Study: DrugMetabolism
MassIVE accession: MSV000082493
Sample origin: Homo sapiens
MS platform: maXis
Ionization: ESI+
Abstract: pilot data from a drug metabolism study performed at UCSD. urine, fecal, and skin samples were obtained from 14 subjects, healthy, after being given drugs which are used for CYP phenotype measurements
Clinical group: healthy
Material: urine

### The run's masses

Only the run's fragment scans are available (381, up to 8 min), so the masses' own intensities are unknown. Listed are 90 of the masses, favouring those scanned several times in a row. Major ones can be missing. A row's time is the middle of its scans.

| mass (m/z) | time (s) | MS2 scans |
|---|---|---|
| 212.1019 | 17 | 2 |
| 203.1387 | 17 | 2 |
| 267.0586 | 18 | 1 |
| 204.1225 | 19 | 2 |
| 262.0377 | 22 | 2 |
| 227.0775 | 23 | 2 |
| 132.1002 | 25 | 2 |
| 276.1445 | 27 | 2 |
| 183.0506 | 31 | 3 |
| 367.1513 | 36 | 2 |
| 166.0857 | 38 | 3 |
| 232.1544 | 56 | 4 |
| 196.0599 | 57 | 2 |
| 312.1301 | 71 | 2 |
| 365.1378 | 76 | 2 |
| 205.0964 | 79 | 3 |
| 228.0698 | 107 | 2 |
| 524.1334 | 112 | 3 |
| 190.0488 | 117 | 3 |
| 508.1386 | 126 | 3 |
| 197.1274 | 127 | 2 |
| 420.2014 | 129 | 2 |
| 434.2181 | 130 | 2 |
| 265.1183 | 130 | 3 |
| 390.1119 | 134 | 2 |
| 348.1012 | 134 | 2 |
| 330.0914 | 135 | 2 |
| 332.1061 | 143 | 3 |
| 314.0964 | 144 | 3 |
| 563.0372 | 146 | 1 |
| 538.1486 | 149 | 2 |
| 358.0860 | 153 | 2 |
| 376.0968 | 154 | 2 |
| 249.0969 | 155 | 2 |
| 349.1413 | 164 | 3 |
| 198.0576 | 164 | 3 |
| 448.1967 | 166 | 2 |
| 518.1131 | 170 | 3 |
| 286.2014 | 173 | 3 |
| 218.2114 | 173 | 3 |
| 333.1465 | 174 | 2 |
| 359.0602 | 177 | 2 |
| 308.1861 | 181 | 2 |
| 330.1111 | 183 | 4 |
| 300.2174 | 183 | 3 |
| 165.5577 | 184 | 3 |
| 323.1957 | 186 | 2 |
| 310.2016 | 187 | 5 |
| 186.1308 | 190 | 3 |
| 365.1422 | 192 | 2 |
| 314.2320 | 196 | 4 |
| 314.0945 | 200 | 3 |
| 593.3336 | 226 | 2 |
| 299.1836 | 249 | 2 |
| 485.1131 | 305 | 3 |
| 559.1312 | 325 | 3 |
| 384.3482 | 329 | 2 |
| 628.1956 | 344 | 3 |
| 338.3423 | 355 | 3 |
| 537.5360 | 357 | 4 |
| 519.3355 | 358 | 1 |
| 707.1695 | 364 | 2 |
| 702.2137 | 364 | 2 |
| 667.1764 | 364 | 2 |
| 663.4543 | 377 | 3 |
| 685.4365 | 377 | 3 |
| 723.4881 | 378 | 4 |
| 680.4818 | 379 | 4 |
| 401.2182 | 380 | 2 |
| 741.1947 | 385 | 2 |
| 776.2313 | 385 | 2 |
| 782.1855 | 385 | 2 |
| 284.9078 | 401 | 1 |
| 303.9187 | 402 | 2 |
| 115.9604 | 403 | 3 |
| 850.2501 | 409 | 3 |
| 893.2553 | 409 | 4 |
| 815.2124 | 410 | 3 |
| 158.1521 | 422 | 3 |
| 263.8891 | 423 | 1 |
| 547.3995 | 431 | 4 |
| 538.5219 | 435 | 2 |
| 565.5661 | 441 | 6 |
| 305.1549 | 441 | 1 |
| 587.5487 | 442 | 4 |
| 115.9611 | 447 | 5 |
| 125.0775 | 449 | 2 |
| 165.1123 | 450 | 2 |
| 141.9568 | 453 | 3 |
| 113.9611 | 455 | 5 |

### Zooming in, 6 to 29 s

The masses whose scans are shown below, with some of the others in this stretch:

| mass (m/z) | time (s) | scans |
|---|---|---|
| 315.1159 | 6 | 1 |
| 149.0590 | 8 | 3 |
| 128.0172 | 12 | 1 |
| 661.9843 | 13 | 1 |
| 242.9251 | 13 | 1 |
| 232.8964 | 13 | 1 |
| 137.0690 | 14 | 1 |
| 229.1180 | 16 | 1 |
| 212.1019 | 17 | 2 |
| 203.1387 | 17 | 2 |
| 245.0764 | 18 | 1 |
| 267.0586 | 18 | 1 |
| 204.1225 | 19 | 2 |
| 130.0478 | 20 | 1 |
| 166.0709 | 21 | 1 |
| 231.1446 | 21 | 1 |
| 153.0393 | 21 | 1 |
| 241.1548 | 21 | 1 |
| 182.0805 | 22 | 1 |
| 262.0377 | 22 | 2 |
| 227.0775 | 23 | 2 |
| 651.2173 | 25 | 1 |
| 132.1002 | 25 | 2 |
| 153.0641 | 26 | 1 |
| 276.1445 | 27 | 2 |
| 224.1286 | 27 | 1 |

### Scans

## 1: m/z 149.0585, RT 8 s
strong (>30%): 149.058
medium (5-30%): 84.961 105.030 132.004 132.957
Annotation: Ion formula probably C7H10NaO2+. This scan alone may not settle the call.

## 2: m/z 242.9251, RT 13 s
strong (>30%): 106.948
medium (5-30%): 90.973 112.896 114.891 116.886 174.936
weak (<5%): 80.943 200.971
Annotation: Reads as inorganic or metal-containing ion. (p = 0.80)

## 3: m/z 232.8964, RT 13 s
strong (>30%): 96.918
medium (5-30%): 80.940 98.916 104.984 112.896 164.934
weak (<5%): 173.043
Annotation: Reads as inorganic or metal-containing ion. (p = 0.80)

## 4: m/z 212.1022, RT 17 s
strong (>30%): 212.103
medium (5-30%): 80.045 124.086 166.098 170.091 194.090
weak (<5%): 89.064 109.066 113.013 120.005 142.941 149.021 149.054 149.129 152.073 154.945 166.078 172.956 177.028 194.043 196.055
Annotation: Ion formula probably C9H14N3O3+. (p = 0.65).
Possible structures for C9H13N3O3 [M+H]+ (probability):
  N-Acetyl-1-methyl-histidine, CC(=O)NC(Cc1cn(C)cn1)C(=O)O (0.39)
  other (0.61)
Assigned peaks:
  m/z 109.066 C7H9O+ (C2H5N3O2 lost)
  m/z 124.086 C6H10N3+ (C3H4O3 lost)
  m/z 166.098 C8H12N3O+ (CH2O2 lost)
  m/z 170.091 C7H12N3O2+ (C2H2O lost)
  m/z 194.090 C9H12N3O2+ (H2O lost)
  m/z 212.103 C9H14N3O3+ (precursor)

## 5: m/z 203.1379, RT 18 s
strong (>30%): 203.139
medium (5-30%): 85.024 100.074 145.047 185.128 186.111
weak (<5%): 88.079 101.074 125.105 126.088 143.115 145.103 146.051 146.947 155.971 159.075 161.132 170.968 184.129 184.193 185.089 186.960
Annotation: Ion C9H19N2O3+, likely [M+H]+ of C9H18N2O3; structure open.

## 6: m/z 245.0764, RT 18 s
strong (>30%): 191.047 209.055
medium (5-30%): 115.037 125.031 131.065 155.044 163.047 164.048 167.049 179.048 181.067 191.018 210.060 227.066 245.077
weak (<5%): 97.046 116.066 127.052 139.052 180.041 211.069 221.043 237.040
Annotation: Tentatively Pseudouridine, O=c1[nH]cc(C2OC(CO)C(O)C2O)c(=O)[nH]1 (C9H12N2O6, [M+H]+). This scan alone may not settle the call. (p = 0.52).
Possible structures for C9H12N2O6 [M+H]+ (probability):
  Pseudouridine, O=c1[nH]cc(C2OC(CO)C(O)C2O)c(=O)[nH]1 (0.52)
  5-(3,4,5-trihydroxyoxan-2-yl)-1H-pyrimidine-2,4-dione, O=c1[nH]cc(C2OCC(O)C(O)C2O)c(=O)[nH]1 (0.16)
  NC(=O)c1coc(C2OC(CO)C(O)C2O)n1 (0.03)
  other (0.29)
Assigned peaks:
  m/z 115.037 C5H7O3+ (C4H6N2O3 lost)
  m/z 155.044 C6H7N2O3+ (C3H6O3 lost)
  m/z 209.055 C9H9N2O4+ (2 H2O lost)
  m/z 227.066 C9H11N2O5+ (H2O lost)
  m/z 245.077 C9H13N2O6+ (precursor)

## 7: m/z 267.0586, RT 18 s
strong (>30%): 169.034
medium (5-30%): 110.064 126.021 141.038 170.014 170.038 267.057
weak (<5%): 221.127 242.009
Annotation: Appears at about the same time as scan 6, and together they fit one molecule, C9H12N2O6, as [M+H]+ there and [M+Na]+ here. Tentatively Pseudouridine, O=c1[nH]cc(C2OC(CO)C(O)C2O)c(=O)[nH]1 (C9H12N2O6, [M+Na]+). Another ion of the same compound would help confirm this. (p = 0.54).
Assigned peaks:
  m/z 141.038 C3H9O6+ (C6H3N2Na lost)
  m/z 267.057 C9H12N2NaO6+ (precursor)

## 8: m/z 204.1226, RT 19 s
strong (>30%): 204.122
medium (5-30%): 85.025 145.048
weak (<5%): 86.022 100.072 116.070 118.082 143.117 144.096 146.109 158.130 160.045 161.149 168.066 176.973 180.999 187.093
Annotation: Ion formula C9H18NO4+; adduct and structure open.

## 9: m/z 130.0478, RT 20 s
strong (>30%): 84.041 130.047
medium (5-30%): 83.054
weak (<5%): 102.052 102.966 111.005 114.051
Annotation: Ion formula C3H9NNaO3+; adduct and structure open. This scan alone may not settle the call. (p = 0.94).
Assigned peaks:
  m/z 84.041 C2H7NNaO+ (CH2O2 lost)
  m/z 130.047 C3H9NNaO3+ (precursor)

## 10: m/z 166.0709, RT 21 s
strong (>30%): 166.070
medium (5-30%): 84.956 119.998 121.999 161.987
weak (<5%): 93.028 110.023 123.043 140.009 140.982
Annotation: Ion formula probably C5H12NO5+. Another ion of the same compound would help confirm this.

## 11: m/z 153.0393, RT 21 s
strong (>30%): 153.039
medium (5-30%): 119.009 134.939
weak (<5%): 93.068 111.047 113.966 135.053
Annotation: Ion formula probably C4H9O6+. Another ion of the same compound would help confirm this.

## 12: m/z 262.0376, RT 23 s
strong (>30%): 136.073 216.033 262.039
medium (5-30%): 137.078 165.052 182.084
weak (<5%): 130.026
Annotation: [M+H]+ of C9H11NO6S, probably tyrosine O-sulfate, NC(Cc1ccc(OS(=O)(=O)O)cc1)C(=O)O. (p = 0.71). Class: Carboxylic acids and derivatives.
Possible structures for C9H11NO6S [M+H]+ (probability):
  tyrosine O-sulfate, NC(Cc1ccc(OS(=O)(=O)O)cc1)C(=O)O (0.71)
  other (0.29)
Assigned peaks:
  m/z 165.052 C9H9O3+ (H3NO3S lost)
  m/z 216.033 C8H10NO4S+ (CH2O2 lost)
  m/z 262.039 C9H12NO6S+ (precursor)

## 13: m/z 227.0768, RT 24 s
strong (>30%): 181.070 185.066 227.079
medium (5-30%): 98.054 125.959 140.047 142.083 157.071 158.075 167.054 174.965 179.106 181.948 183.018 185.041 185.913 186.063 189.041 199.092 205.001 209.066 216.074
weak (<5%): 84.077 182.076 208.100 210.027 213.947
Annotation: [M+H]+ of C8H10N4O4, probably 5-Acetylamino-6-formylamino-3-methyluracil, CC(=O)Nc1c(NC=O)[nH]c(=O)n(C)c1=O. (p = 0.76). Class: Organonitrogen compounds.
Possible structures for C8H10N4O4 [M+H]+ (probability):
  5-Acetylamino-6-formylamino-3-methyluracil, CC(=O)Nc1c(NC=O)[nH]c(=O)n(C)c1=O (0.76)
  other (0.24)
Assigned peaks:
  m/z 157.071 C5H9N4O2+ (C3H2O2 lost)
  m/z 167.054 C6H7N4O2+ (C2H4O2 lost)
  m/z 181.070 C7H9N4O2+ (CH2O2 lost)
  m/z 185.066 C6H9N4O3+ (C2H2O lost)
  m/z 209.066 C8H9N4O3+ (H2O lost)
  m/z 227.079 C8H11N4O4+ (precursor)

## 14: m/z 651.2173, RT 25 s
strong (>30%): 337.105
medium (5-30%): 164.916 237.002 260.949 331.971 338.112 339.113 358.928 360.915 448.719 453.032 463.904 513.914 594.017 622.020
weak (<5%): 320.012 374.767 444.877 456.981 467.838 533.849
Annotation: Ion formula C36H36NaO10+; adduct and structure open. This scan alone may not settle the call. (p = 0.93)

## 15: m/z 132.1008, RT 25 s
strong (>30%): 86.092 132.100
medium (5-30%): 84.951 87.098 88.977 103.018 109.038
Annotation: Ion formula C6H14NO2+; adduct and structure open. This scan alone may not settle the call.

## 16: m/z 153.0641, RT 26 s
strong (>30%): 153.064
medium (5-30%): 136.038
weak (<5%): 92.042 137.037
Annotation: Ion C7H9N2O2+, likely [M+H]+ of C7H8N2O2; structure open. This scan alone may not settle the call. (p = 0.82).
Possible structures for C7H8N2O2 [M+H]+ (probability):
  N1-Methyl-4-pyridone-3-carboxamide, Cn1ccc(=O)c(C(N)=O)c1 (0.25)
  1,5,6,7-tetrahydrocyclopenta[d]pyrimidine-2,4-dione, O=c1[nH]c2c(c(=O)[nH]1)CCC2 (0.03)
  other (0.72)
Assigned peaks:
  m/z 136.038 C7H6NO2+ (NH3 lost)
  m/z 153.064 C7H9N2O2+ (precursor)

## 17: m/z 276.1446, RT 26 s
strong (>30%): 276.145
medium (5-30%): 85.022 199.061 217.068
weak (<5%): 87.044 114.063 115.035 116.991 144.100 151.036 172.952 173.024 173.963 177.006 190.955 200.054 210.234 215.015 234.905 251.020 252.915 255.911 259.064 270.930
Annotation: Ion formula probably C12H22NO6+. This scan alone may not settle the call.

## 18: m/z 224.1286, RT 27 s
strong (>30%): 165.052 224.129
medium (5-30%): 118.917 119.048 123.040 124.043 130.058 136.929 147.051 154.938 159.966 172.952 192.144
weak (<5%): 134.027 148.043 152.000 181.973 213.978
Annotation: Ion formula C12H18NO3+; adduct and structure open. This scan alone may not settle the call.

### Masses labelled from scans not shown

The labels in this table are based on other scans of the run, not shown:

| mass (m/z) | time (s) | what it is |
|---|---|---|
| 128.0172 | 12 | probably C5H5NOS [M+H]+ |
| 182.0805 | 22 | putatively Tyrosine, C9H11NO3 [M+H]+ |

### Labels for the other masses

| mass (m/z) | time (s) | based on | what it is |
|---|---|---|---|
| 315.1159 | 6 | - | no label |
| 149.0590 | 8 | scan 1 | tentatively C7H10NaO2+ |
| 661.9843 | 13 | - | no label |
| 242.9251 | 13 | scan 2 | probably an inorganic or metal-containing ion |
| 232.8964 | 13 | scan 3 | probably an inorganic or metal-containing ion |
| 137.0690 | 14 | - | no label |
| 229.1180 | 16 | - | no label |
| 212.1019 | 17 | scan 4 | tentatively C9H14N3O3+ |
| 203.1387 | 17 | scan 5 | probably C9H18N2O3 [M+H]+ |
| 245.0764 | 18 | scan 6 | tentatively Pseudouridine, C9H12N2O6 [M+H]+ |
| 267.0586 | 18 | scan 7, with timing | probably [M+Na]+ of the molecule that gives 245.0764 (tentatively Pseudouridine) |
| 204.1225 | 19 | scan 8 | probably C9H18NO4+ |
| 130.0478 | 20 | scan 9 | probably C3H9NNaO3+ |
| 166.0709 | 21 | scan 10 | tentatively C5H12NO5+ |
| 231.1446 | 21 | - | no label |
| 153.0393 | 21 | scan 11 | tentatively C4H9O6+ |
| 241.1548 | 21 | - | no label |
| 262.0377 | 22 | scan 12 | likely tyrosine O-sulfate, C9H11NO6S [M+H]+ |
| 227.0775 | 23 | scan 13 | likely 5-Acetylamino-6-formylamino-3-methyluracil, C8H10N4O4 [M+H]+ |
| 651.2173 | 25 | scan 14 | probably C36H36NaO10+ |
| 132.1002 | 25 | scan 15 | probably C6H14NO2+ |
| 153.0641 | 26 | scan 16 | probably C7H8N2O2 [M+H]+ |
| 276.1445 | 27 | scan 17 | tentatively C12H22NO6+ |
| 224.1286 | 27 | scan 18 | probably C12H18NO3+ |

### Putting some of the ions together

- At 18 s, 2 masses probably come from one molecule, tentatively Pseudouridine (C9H12N2O6): 245.0764 [M+H]+ and 267.0586 [M+Na]+.